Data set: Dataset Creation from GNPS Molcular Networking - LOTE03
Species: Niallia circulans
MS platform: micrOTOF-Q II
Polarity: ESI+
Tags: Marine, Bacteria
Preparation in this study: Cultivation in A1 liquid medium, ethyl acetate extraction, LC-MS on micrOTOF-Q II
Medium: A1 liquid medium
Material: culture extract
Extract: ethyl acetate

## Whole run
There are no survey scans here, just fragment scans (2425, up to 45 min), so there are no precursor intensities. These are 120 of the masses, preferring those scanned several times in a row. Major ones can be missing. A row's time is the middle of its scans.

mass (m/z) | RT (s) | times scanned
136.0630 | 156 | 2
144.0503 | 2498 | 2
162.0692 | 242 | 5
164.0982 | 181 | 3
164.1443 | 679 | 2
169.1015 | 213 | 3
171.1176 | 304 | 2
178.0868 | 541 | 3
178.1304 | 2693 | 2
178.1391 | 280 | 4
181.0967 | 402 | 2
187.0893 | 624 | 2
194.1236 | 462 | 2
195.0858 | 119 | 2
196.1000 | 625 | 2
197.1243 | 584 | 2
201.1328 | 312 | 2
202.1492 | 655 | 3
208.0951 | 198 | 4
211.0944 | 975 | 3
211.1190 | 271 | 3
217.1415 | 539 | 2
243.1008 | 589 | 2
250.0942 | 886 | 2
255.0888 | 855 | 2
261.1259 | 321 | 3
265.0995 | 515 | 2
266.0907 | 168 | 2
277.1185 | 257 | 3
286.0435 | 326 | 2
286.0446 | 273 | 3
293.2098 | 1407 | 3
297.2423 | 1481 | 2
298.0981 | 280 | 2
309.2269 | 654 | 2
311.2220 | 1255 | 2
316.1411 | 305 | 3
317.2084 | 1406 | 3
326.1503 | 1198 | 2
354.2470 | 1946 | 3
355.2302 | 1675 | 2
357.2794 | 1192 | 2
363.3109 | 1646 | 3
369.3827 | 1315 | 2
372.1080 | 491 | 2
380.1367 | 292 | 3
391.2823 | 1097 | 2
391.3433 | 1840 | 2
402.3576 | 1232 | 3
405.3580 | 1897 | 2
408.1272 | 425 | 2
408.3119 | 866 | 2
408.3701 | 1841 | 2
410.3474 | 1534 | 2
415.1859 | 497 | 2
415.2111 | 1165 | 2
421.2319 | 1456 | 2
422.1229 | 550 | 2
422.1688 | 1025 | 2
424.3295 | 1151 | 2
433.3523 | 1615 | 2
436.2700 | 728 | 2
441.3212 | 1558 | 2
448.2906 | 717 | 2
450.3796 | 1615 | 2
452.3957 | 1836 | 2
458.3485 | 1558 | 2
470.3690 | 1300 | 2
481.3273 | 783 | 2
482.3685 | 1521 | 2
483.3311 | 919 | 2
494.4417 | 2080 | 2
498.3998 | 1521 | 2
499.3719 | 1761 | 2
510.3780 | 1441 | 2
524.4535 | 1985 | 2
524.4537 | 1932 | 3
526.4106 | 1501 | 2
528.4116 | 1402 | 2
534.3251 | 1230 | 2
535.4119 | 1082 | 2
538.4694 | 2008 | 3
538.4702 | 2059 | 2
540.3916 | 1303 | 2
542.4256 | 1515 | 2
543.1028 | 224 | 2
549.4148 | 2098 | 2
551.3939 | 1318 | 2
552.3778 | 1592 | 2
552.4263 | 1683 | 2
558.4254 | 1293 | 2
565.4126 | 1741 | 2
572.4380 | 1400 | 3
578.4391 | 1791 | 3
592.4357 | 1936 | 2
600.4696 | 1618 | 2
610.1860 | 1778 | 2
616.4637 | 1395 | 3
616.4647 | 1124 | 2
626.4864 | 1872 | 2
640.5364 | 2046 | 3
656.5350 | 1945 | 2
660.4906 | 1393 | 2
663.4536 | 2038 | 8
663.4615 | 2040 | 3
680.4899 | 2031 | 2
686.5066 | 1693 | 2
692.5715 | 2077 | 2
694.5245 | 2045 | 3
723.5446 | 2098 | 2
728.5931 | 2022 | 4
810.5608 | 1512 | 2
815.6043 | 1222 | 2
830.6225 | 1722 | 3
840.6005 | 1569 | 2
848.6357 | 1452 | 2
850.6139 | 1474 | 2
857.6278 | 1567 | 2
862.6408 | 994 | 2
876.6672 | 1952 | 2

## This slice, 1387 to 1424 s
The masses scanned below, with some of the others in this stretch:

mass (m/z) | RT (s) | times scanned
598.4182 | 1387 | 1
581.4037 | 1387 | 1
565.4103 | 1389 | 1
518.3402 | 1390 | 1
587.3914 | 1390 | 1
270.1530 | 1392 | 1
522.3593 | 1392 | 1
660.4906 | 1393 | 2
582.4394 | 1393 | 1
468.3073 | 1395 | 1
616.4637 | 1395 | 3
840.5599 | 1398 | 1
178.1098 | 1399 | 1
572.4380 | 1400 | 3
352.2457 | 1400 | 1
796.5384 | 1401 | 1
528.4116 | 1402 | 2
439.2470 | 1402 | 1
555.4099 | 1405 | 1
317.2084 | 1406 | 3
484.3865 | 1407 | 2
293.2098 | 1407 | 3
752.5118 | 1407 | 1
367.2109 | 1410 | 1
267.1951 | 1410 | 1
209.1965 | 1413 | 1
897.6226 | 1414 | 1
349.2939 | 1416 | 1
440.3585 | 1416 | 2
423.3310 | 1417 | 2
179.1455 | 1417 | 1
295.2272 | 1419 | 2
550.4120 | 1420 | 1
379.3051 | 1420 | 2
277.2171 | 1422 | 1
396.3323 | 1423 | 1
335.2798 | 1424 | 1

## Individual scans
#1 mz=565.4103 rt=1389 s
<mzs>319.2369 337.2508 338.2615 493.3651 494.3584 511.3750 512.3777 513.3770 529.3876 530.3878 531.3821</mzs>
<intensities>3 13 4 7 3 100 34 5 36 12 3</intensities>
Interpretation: Losses from the precursor: 2 H2O to 529.3876. C33H57O7+; most likely C33H56O7 as [M+H]+. No structure assigned. Confidence 0.73.

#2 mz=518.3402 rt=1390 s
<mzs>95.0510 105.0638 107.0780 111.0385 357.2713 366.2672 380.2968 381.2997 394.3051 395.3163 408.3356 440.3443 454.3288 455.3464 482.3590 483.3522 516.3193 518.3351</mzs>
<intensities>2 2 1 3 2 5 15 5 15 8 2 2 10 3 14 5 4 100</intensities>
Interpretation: No annotation.

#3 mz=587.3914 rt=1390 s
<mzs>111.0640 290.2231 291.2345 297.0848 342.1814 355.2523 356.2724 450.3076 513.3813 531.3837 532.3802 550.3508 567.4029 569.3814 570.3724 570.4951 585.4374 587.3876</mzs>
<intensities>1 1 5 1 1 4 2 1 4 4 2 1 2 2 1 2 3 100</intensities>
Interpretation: Appears at about the same time as scan 1, and the two masses fit one molecule, C33H56O7, as [M+H]+ there and [M+Na]+ here. The ion is then C33H56NaO7+.

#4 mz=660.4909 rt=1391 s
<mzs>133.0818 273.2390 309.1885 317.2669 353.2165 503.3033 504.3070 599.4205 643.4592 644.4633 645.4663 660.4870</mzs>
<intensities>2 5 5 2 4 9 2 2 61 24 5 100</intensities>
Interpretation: Tentative composition C32H70NO12+. A better scan would help confirm this. Confidence 0.78.

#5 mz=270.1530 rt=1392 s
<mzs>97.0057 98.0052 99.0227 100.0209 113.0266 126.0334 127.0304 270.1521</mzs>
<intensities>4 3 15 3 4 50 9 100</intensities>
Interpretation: Formula candidates: C14H24NO2S+, score 0.38.

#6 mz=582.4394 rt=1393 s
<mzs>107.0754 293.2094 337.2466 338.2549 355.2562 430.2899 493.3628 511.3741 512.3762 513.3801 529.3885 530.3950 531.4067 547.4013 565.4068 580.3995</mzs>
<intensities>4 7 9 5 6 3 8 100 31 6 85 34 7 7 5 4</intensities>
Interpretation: Comes out with scan 1, and together they fit one molecule, C33H56O7, as [M+H]+ there and [M+NH4]+ here. The ion is then C33H60NO7+.

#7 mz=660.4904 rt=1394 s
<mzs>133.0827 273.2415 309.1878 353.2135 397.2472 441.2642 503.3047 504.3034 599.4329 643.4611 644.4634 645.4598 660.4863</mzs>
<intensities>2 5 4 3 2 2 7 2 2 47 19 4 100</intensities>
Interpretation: Losses from the precursor: NH3 to 643.4611. Tentative composition C32H70NO12+. Confidence 0.80. Likely class: Organooxygen compounds.

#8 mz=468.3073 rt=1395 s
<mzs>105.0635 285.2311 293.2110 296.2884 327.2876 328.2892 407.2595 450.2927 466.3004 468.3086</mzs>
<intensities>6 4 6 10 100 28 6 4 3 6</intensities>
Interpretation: LPE 17:0, C22H46NO7P, [M+H]+; lysophosphatidylethanolamine by its class-specific fragments.

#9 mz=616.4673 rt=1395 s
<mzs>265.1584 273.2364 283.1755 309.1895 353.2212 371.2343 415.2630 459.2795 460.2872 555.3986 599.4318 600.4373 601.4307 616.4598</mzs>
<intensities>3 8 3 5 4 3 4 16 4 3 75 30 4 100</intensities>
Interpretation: Composition C30H66NO11+; not identified further. A better scan would help confirm this.

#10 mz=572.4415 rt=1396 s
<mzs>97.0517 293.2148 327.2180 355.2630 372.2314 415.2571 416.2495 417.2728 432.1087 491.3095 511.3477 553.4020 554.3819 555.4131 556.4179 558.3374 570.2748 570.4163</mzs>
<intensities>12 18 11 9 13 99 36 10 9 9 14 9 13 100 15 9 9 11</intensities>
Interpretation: Losses from the precursor: NH3 to 555.4131.

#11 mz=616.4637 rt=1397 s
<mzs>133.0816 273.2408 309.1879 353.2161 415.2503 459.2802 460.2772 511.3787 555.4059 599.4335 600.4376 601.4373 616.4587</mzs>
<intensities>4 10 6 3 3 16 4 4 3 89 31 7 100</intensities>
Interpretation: Tentatively CCCCCCCCCCOCCOCCOCCOCCOCCOCCOCCOCCOCCOCCO or a related isomer (C30H62O11, [M+NH4]+). Confidence 0.51. Likely class: Organooxygen compounds.

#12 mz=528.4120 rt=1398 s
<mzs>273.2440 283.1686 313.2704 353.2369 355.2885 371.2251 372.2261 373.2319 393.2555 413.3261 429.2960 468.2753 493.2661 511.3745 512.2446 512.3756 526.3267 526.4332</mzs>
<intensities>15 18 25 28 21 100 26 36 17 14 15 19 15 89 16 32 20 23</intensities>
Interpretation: Tentative composition C26H58NO9+. A better scan would help confirm this.

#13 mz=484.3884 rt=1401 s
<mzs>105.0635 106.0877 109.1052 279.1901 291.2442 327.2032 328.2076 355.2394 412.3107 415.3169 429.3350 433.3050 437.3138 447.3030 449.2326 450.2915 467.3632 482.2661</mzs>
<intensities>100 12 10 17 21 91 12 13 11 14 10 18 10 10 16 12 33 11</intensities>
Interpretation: Losses from the precursor: NH3 to 467.3632.

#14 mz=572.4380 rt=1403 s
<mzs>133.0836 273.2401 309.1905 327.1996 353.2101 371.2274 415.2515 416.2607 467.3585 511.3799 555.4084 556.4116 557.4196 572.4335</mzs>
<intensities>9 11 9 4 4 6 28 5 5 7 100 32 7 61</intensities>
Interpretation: Losses from the precursor: NH3 to 555.4084. C28H62NO10+; most likely C28H58O10 as [M+NH4]+. No structure assigned. Confidence 0.86. Likely class: Organooxygen compounds.
Chance of each structure for C28H58O10 [M+NH4]+: CCCCCCCCCCOCCOCCOCCOCCOCCOCCOCCOCCOCCO: 49%; CC(C)CCCCCCCOCCOCCOCCOCCOCCOCCOCCOCCOCCO: 4%; other: 47%

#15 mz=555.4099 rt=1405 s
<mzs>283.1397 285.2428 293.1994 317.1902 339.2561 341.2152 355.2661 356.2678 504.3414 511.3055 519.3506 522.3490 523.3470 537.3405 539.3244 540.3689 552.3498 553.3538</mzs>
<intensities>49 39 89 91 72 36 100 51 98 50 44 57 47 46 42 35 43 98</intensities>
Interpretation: Elutes with scan 14, and together they fit one molecule, C28H58O10, as [M+NH4]+ there and [M+H]+ here. The ion is then C28H59O10+.

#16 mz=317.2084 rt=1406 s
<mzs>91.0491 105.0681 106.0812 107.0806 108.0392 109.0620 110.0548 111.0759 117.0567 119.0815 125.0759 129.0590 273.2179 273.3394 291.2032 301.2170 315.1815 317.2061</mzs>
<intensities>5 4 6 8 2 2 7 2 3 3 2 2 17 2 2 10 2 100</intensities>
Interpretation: Losses from the precursor: CO2 to 273.2179. Fragments with one fitting formula: 107.0806 C3H11N2O2+.

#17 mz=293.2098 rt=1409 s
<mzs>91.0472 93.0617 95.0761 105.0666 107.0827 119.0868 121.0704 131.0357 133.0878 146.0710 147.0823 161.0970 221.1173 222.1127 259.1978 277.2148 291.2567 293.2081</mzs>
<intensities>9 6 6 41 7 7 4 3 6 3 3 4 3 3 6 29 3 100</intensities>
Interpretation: No confident match or formula.

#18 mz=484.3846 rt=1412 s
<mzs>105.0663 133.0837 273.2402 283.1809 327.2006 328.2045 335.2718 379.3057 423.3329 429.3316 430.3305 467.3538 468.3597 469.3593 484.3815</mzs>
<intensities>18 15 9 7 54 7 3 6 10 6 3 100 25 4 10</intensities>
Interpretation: Composition C24H54NO8+; not identified further. A better scan would help confirm this.

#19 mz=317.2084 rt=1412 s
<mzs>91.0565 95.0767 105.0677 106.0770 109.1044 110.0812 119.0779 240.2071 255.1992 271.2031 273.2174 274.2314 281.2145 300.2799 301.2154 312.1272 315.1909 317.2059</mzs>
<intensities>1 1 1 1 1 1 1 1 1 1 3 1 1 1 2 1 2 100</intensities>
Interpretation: Losses from the precursor: CO2 to 273.2174, CH2O2 to 271.2031.

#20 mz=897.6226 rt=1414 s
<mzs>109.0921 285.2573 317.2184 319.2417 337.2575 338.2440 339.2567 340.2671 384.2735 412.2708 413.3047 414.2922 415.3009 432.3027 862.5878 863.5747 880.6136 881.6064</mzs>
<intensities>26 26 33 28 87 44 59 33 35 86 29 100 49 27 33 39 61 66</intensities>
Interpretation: Losses from the precursor: H2O + NH3 to 862.5878.

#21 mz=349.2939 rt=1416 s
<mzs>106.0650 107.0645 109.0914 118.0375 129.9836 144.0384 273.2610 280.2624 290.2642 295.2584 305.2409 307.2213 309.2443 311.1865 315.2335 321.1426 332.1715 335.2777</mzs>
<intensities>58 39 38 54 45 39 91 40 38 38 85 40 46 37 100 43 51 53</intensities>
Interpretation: Fragments with one fitting formula: 106.0650 C7H8N+.

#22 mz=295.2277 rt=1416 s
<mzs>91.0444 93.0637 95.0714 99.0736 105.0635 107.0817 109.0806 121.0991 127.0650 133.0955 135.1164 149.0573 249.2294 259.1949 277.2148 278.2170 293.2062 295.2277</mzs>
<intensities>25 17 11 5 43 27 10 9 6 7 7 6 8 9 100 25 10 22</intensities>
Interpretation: Composition C18H31O3+; not identified further. Much of the strong signal is not assigned to this ion.

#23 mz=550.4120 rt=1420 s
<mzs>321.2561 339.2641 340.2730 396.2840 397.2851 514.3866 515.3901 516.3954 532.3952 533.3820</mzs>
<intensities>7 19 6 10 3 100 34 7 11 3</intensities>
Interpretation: C32H56NO6+; most likely C32H55NO6 as [M+H]+. No structure assigned. Confidence 0.98. Likely class: Steroids and steroid derivatives.

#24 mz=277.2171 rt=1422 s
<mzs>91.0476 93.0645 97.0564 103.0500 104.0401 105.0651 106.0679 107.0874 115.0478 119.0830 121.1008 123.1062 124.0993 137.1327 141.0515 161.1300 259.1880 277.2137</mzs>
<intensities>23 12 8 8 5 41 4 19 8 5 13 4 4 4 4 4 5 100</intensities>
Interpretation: Fragments with one fitting formula: 137.1327 C10H17+.

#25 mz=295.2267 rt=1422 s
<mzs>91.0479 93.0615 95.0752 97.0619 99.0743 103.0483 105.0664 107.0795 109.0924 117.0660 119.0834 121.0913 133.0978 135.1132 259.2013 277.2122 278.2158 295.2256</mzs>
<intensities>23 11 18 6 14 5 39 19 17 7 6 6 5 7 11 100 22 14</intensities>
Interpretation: C18H31O3+; most likely C18H30O3 as [M+H]+. No structure assigned. Much of the strong signal is not assigned to this ion.

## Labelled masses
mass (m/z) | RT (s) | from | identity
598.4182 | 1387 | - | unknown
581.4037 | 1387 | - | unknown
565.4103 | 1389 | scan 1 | probably C33H56O7 [M+H]+
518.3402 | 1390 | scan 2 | unknown
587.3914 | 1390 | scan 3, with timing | probably [M+Na]+ of the molecule that gives 565.4103 (C33H56O7)
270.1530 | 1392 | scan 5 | unknown
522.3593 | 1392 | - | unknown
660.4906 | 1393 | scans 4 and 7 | tentatively C32H70NO12+, in a PEG-type series, so probably a contaminant
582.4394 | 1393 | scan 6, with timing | probably [M+NH4]+ of the molecule that gives 565.4103 (C33H56O7)
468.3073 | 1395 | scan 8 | LPE 17:0, C22H46NO7P [M+H]+
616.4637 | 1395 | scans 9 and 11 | tentatively CCCCCCCCCCOCCOCCOCCOCCOCCOCCOCCOCCOCCOCCO or an isomer, C30H62O11 [M+NH4]+, usually a lab contaminant
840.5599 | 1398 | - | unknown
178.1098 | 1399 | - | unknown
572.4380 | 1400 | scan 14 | probably C28H58O10 [M+NH4]+, in a PEG-type series, so probably a contaminant
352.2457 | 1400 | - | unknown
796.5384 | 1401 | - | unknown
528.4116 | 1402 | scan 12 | tentatively C26H58NO9+, in a PEG-type series, so probably a contaminant
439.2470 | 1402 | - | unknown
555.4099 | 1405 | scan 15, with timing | probably [M+H]+ of the molecule that gives 572.4380 (C28H58O10), in a PEG-type series, so probably a contaminant
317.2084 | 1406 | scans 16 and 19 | unknown
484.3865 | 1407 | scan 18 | probably C24H54NO8+, in a PEG-type series, so probably a contaminant
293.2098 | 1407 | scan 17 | unknown
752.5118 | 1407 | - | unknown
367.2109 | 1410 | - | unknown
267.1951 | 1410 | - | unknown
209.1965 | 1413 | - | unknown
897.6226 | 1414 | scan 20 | unknown
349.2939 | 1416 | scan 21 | unknown
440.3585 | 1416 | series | probably a PEG-type polymer or detergent, in a series 44.026 Da apart in neutral mass
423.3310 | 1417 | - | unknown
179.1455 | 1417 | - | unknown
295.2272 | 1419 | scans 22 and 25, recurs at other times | probably C18H30O3 [M+H]+ (the spectrum may be mixed) (perhaps background, or a peak's tail)
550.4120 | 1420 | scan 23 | probably C32H55NO6 [M+H]+
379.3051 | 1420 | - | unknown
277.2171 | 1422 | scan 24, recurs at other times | unknown (perhaps background, or a peak's tail)
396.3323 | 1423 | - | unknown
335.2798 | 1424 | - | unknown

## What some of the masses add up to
- At 1389 s, 3 masses probably come from one molecule, C33H56O7: 565.4103 [M+H]+, 587.3914 [M+Na]+ and 582.4394 [M+NH4]+.
- At 1400 s, 2 masses probably come from one molecule, C28H58O10, in a PEG-type series, so probably a contaminant: 572.4380 [M+NH4]+ and 555.4099 [M+H]+.